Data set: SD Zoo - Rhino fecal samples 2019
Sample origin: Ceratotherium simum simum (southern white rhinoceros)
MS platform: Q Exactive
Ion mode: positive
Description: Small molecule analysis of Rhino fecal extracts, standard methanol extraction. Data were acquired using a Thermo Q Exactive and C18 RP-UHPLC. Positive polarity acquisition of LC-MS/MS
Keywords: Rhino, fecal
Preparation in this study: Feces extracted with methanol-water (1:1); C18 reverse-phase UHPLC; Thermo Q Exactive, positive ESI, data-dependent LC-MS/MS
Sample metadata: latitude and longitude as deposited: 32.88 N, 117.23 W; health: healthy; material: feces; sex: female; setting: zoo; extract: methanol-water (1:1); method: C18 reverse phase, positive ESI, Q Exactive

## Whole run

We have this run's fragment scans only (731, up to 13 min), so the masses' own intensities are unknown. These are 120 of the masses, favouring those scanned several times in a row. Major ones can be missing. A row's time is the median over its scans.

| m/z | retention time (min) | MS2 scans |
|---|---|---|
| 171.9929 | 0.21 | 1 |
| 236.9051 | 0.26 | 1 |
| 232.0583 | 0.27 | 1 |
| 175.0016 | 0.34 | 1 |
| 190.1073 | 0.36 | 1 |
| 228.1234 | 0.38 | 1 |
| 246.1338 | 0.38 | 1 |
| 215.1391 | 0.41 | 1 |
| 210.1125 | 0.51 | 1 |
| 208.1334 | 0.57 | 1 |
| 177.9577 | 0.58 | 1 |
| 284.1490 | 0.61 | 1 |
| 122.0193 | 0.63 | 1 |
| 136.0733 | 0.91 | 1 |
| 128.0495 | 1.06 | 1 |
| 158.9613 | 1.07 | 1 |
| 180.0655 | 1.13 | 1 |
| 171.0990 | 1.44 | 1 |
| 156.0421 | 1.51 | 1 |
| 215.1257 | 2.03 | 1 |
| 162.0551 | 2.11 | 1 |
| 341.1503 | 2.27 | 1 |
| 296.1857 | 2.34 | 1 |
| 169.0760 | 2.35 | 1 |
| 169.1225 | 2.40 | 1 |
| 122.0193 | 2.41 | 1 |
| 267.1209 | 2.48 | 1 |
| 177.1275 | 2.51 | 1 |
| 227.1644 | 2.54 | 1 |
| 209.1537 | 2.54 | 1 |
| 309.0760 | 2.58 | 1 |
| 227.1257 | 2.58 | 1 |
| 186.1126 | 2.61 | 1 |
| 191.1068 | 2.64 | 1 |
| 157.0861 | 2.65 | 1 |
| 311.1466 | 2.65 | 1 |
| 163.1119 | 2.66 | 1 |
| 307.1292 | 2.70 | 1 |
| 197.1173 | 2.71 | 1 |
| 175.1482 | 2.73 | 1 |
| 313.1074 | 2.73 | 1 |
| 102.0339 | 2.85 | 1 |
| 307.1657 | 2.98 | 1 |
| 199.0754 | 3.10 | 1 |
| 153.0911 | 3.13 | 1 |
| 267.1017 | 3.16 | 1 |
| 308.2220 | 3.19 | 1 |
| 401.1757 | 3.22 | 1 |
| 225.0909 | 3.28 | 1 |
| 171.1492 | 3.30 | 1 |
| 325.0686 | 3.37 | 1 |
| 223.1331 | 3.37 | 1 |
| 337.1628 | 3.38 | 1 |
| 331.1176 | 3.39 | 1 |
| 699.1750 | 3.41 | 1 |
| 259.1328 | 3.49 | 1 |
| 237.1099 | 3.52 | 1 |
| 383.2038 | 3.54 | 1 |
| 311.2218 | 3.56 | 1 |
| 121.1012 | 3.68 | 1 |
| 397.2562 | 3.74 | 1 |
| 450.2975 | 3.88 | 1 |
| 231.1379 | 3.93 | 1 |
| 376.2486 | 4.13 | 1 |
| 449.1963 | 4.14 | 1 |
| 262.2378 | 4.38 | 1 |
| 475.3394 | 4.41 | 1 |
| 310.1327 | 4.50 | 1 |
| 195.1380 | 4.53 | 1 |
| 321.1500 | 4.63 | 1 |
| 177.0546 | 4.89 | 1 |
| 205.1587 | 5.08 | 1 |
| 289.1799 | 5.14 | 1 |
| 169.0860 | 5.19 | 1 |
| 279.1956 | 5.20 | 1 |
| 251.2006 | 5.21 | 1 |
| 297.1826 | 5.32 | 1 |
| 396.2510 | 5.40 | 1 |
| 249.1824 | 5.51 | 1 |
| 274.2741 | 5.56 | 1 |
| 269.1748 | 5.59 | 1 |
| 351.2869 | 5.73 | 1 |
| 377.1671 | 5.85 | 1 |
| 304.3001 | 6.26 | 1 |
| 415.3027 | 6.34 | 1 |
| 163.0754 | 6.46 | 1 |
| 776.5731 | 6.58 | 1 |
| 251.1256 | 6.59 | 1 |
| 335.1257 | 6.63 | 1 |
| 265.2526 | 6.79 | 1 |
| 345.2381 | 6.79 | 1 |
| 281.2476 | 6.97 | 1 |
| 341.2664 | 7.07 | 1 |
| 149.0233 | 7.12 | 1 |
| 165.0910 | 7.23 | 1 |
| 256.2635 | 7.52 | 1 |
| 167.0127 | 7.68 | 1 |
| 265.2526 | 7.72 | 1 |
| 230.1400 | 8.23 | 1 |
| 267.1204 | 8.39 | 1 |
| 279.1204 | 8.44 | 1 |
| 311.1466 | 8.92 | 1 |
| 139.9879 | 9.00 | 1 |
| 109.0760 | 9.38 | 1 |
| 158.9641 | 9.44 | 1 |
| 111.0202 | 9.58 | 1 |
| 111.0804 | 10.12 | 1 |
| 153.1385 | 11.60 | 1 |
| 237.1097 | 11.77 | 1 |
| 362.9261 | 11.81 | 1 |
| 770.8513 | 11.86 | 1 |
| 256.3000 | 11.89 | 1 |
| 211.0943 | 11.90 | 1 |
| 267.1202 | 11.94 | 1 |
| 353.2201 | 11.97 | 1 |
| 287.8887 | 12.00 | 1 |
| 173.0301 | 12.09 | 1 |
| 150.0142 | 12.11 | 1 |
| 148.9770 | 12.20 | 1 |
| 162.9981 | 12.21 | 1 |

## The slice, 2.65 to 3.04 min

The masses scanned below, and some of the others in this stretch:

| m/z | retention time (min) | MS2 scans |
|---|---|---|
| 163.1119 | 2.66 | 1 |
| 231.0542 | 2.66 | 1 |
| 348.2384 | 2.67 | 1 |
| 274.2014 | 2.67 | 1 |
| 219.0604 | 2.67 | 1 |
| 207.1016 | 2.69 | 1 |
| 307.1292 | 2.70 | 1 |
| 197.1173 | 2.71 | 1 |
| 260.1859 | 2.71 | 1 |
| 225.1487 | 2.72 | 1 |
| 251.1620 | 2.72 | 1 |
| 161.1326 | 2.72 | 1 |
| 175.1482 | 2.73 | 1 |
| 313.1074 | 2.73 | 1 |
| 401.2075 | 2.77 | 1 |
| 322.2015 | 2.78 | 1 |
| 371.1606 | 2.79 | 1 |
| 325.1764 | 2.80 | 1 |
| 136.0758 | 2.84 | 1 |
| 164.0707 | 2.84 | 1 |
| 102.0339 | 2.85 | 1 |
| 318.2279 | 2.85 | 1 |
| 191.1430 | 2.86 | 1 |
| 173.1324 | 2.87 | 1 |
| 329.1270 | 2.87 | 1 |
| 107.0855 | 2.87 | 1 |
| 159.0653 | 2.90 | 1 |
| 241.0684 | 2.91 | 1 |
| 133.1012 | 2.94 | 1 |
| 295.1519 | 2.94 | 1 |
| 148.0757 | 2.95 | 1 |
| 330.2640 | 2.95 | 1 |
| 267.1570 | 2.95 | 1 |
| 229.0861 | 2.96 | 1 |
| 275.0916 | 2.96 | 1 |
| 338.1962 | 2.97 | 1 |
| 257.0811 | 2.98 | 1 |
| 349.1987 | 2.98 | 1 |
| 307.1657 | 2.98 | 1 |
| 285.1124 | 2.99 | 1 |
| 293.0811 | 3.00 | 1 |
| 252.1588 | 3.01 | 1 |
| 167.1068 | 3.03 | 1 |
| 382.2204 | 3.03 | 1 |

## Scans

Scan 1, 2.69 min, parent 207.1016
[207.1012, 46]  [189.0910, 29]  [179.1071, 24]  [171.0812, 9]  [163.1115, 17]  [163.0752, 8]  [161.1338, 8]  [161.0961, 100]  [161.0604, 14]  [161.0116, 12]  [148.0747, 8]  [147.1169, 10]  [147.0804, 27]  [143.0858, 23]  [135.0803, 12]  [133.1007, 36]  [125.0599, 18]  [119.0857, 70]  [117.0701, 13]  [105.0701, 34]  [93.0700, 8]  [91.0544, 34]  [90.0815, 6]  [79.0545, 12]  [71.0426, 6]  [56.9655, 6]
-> The ion is C12H15O3+.

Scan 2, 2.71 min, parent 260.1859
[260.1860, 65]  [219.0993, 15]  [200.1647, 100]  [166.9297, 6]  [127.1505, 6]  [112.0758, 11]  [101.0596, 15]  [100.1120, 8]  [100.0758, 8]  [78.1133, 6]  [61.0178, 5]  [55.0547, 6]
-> The ion is C13H26NO4+.

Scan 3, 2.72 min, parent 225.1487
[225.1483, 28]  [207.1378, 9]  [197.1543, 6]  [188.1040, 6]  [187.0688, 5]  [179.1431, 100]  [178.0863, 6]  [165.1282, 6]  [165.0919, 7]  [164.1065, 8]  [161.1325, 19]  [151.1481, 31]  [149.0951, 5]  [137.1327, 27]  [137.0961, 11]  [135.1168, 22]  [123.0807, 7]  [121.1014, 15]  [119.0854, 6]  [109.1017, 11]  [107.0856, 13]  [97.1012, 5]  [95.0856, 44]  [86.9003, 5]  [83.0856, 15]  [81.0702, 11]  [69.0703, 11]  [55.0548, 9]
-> Ion C13H21O3+, likely [M+H]+ of C13H20O3; structure open.

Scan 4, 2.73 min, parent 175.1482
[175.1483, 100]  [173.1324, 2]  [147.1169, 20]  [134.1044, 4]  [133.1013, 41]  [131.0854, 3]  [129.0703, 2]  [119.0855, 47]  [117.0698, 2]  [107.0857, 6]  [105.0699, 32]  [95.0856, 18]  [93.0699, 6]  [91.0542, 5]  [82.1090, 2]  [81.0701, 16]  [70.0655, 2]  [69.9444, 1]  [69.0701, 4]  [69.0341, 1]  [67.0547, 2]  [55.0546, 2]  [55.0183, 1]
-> The ion is C13H19+.
Chance of each structure for C13H20O [M+H-H2O]+:
- 2,5,5-trimethyl-1,3,6,7-tetrahydronaphthalen-2-ol, CC1(O)CC=C2C(=CCCC2(C)C)C1 (12%)
- CC1=CC2=CC(O)CC(C)(C)C2CC1 (in silico) (3%)
- other (85%)

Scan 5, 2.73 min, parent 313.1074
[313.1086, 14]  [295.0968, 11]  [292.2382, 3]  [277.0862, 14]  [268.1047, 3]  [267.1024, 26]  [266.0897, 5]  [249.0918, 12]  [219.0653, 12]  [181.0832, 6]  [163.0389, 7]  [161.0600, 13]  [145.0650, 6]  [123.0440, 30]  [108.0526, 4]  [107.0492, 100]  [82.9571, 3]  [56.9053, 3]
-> The ion is C18H17O5+.

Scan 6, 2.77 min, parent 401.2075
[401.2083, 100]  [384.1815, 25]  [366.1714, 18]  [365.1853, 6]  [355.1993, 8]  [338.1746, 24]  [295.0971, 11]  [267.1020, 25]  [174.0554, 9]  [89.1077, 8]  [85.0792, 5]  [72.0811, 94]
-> Ion C22H29N2O5+, likely [M+H]+ of C22H28N2O5; structure open.

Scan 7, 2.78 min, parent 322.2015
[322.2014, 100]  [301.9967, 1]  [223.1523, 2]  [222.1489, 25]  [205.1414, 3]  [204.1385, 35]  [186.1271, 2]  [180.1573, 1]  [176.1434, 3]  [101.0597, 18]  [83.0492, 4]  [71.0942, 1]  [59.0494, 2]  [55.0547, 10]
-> The ion is C18H28NO4+.

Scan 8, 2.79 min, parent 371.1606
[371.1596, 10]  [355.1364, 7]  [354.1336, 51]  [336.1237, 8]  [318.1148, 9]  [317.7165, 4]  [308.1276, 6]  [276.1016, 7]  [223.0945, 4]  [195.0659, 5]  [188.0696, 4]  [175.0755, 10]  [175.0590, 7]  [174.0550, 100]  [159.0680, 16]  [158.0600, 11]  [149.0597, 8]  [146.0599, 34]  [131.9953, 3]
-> The ion is C20H23N2O5+.

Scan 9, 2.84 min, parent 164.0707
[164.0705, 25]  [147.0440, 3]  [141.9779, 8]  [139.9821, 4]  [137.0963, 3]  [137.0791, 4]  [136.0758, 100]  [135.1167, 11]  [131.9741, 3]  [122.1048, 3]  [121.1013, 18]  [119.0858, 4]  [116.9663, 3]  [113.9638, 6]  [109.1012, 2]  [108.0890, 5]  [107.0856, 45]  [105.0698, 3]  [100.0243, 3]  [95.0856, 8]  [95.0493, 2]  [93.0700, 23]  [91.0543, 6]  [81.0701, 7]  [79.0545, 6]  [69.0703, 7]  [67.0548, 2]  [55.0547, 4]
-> The ion is C9H10NO2+.
Chance of each structure:
- Tyrosine, NC(Cc1ccc(O)cc1)C(=O)O as [M+H-H2O]+ (11%)
- 4-methyl-3a,7a-dihydroisoindole-1,3-dione, CC1=CC=CC2C(=O)NC(=O)C12 as [M+H]+ (4%)
- other (85%)

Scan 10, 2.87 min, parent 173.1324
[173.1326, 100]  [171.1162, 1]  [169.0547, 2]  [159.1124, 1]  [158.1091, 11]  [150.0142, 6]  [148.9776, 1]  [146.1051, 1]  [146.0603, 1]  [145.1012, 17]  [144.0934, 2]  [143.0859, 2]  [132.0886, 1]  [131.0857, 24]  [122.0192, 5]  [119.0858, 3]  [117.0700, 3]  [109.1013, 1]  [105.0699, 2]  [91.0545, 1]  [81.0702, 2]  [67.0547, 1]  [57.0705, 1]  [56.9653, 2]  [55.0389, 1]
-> The ion is C13H17+.
Chance of each structure:
- 4,6,7-trimethyl-1,2,3,4-tetrahydronaphthalen-1-ol, Cc1cc2c(cc1C)C(O)CCC2C as [M+H-H2O]+ (10%)
- 2,2,4,7-tetramethyl-1,3-dihydroinden-1-ol, Cc1ccc(C)c2c1CC(C)(C)C2O as [M+H-H2O]+ (4%)
- 1,1,6-Trimethyl-1,2-dihydronaphthalene, Cc1ccc2c(c1)C=CCC2(C)C as [M+H]+ (3%)
- other (83%)

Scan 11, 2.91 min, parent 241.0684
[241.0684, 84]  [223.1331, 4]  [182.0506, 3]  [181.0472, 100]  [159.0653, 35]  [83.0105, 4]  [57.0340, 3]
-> Best structure, with high confidence: triacetin, CC(=O)OCC(COC(C)=O)OC(C)=O (C9H14O6, [M+Na]+). Class: Glycerolipids.
Chance of each structure for C9H14O6 [M+Na]+:
- triacetin, CC(=O)OCC(COC(C)=O)OC(C)=O (90%)
- other (10%)

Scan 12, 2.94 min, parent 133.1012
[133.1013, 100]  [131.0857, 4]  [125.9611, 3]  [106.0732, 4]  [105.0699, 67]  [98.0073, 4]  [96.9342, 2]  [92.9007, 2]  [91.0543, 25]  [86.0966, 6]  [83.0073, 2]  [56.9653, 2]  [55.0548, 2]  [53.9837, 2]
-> The ion is C10H13+.

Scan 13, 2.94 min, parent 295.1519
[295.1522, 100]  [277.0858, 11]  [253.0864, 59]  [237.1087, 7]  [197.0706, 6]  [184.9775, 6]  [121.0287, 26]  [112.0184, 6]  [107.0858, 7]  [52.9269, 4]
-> Best ion formula, uncertain: C14H24NaO5+. This scan alone may not settle the call.

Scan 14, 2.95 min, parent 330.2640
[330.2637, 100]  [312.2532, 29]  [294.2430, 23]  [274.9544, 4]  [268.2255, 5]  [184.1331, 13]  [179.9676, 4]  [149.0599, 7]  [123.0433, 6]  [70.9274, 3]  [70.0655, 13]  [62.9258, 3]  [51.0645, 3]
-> Precursor loses H2O to 312.2532, 2 H2O to 294.2430. Ion C18H36NO4+, likely [M+H]+ of C18H35NO4; structure open.

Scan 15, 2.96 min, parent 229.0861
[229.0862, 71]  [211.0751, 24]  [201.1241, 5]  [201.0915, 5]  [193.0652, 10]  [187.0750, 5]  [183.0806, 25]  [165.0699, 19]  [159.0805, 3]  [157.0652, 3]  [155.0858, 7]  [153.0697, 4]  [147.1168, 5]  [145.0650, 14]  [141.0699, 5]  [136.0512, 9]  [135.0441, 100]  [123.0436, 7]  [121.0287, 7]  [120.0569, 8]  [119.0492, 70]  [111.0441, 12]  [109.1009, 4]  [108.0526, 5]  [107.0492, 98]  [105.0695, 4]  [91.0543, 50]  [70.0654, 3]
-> The ion is C14H13O3+. Class: Stilbenes.

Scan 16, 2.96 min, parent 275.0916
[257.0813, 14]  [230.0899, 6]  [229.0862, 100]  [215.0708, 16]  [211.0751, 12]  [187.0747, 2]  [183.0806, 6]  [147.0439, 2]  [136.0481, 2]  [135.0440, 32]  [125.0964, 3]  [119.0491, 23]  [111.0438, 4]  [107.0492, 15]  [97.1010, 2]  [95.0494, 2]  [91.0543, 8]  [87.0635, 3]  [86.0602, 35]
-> Ion C15H15O5+, likely [M+H]+ of C15H14O5; structure open. Class: Stilbenes.

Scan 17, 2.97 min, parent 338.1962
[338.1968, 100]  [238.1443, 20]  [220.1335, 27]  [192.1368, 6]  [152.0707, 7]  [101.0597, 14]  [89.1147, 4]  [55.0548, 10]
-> The ion is C18H28NO5+.
Chance of each structure for C18H27NO5 [M+H]+:
- Neosarranicine, CC=C(C)C(=O)OC1CCN2CCC(COC(=O)C(=CC)CO)C12 (11%)
- 3,6-tigloyloxy-7-hydroxytropane, CC=C(C)C(=O)OC1CC2C(O)C(OC(=O)C(C)=CC)C(C1)N2C (6%)
- other (83%)

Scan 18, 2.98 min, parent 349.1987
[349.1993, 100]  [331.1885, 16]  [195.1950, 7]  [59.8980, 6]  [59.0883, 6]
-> Precursor loses H2O to 331.1885. Best ion formula, uncertain: C18H30NaO5+.

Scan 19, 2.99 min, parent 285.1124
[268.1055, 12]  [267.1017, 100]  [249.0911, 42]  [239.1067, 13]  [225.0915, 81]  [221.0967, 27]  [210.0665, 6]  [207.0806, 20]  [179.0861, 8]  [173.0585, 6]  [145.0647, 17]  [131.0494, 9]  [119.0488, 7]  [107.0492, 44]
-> Ion C17H17O4+, likely [M+H]+ of C17H16O4; structure open.

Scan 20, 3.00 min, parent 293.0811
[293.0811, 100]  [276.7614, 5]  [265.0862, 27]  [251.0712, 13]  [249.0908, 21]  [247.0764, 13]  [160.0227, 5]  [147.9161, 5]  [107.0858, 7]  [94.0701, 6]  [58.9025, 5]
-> The ion is C18H13O4+.

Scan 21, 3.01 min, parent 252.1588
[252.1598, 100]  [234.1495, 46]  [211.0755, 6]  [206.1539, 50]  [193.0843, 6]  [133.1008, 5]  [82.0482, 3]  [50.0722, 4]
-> The ion is C14H22NO3+.

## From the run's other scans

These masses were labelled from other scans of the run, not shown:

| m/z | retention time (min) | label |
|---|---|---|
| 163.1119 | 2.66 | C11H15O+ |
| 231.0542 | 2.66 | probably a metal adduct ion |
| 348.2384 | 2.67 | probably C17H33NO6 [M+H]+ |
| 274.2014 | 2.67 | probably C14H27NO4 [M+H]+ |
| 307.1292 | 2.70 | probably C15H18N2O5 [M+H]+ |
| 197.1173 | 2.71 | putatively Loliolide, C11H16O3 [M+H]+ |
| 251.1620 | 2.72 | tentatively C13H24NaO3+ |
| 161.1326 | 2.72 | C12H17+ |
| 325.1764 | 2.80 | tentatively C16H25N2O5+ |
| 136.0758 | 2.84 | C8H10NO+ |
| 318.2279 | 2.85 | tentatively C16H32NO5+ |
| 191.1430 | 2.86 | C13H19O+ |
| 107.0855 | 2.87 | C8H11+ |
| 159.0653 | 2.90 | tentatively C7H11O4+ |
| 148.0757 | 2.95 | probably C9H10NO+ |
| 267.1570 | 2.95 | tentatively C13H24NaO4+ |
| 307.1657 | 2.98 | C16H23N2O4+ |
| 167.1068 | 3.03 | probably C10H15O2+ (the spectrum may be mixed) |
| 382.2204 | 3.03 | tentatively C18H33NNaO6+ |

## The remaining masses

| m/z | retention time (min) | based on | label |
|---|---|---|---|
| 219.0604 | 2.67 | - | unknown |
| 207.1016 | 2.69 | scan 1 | C12H15O3+ |
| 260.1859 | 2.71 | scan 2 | C13H26NO4+ |
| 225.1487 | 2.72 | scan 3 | probably C13H20O3 [M+H]+ |
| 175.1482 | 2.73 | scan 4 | C13H19+ |
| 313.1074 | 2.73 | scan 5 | C18H17O5+ |
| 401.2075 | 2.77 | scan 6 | probably C22H28N2O5 [M+H]+ |
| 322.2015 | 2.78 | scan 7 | C18H28NO4+ |
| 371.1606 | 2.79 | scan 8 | C20H23N2O5+ |
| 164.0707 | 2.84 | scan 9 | C9H10NO2+ |
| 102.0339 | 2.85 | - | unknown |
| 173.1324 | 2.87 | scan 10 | C13H17+ |
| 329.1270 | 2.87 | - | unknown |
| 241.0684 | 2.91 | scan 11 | triacetin, C9H14O6 [M+Na]+ |
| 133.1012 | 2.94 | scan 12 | C10H13+ |
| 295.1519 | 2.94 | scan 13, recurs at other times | tentatively C14H24NaO5+ (perhaps background, or a peak's tail) |
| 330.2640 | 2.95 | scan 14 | probably C18H35NO4 [M+H]+ |
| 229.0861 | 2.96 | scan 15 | C14H13O3+ |
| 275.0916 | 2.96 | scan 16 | probably C15H14O5 [M+H]+ |
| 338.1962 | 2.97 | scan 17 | C18H28NO5+ |
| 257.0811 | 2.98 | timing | probably [M+H-H2O]+ of the molecule that gives 275.0916 (C15H14O5) |
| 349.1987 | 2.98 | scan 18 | tentatively C18H30NaO5+ |
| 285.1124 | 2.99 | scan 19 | probably C17H16O4 [M+H]+ |
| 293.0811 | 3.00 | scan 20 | C18H13O4+ |
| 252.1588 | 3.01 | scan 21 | C14H22NO3+ |

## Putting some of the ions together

- At 2.96 min, 2 masses probably come from one molecule, C15H14O5: 275.0916 [M+H]+ and 257.0811 [M+H-H2O]+.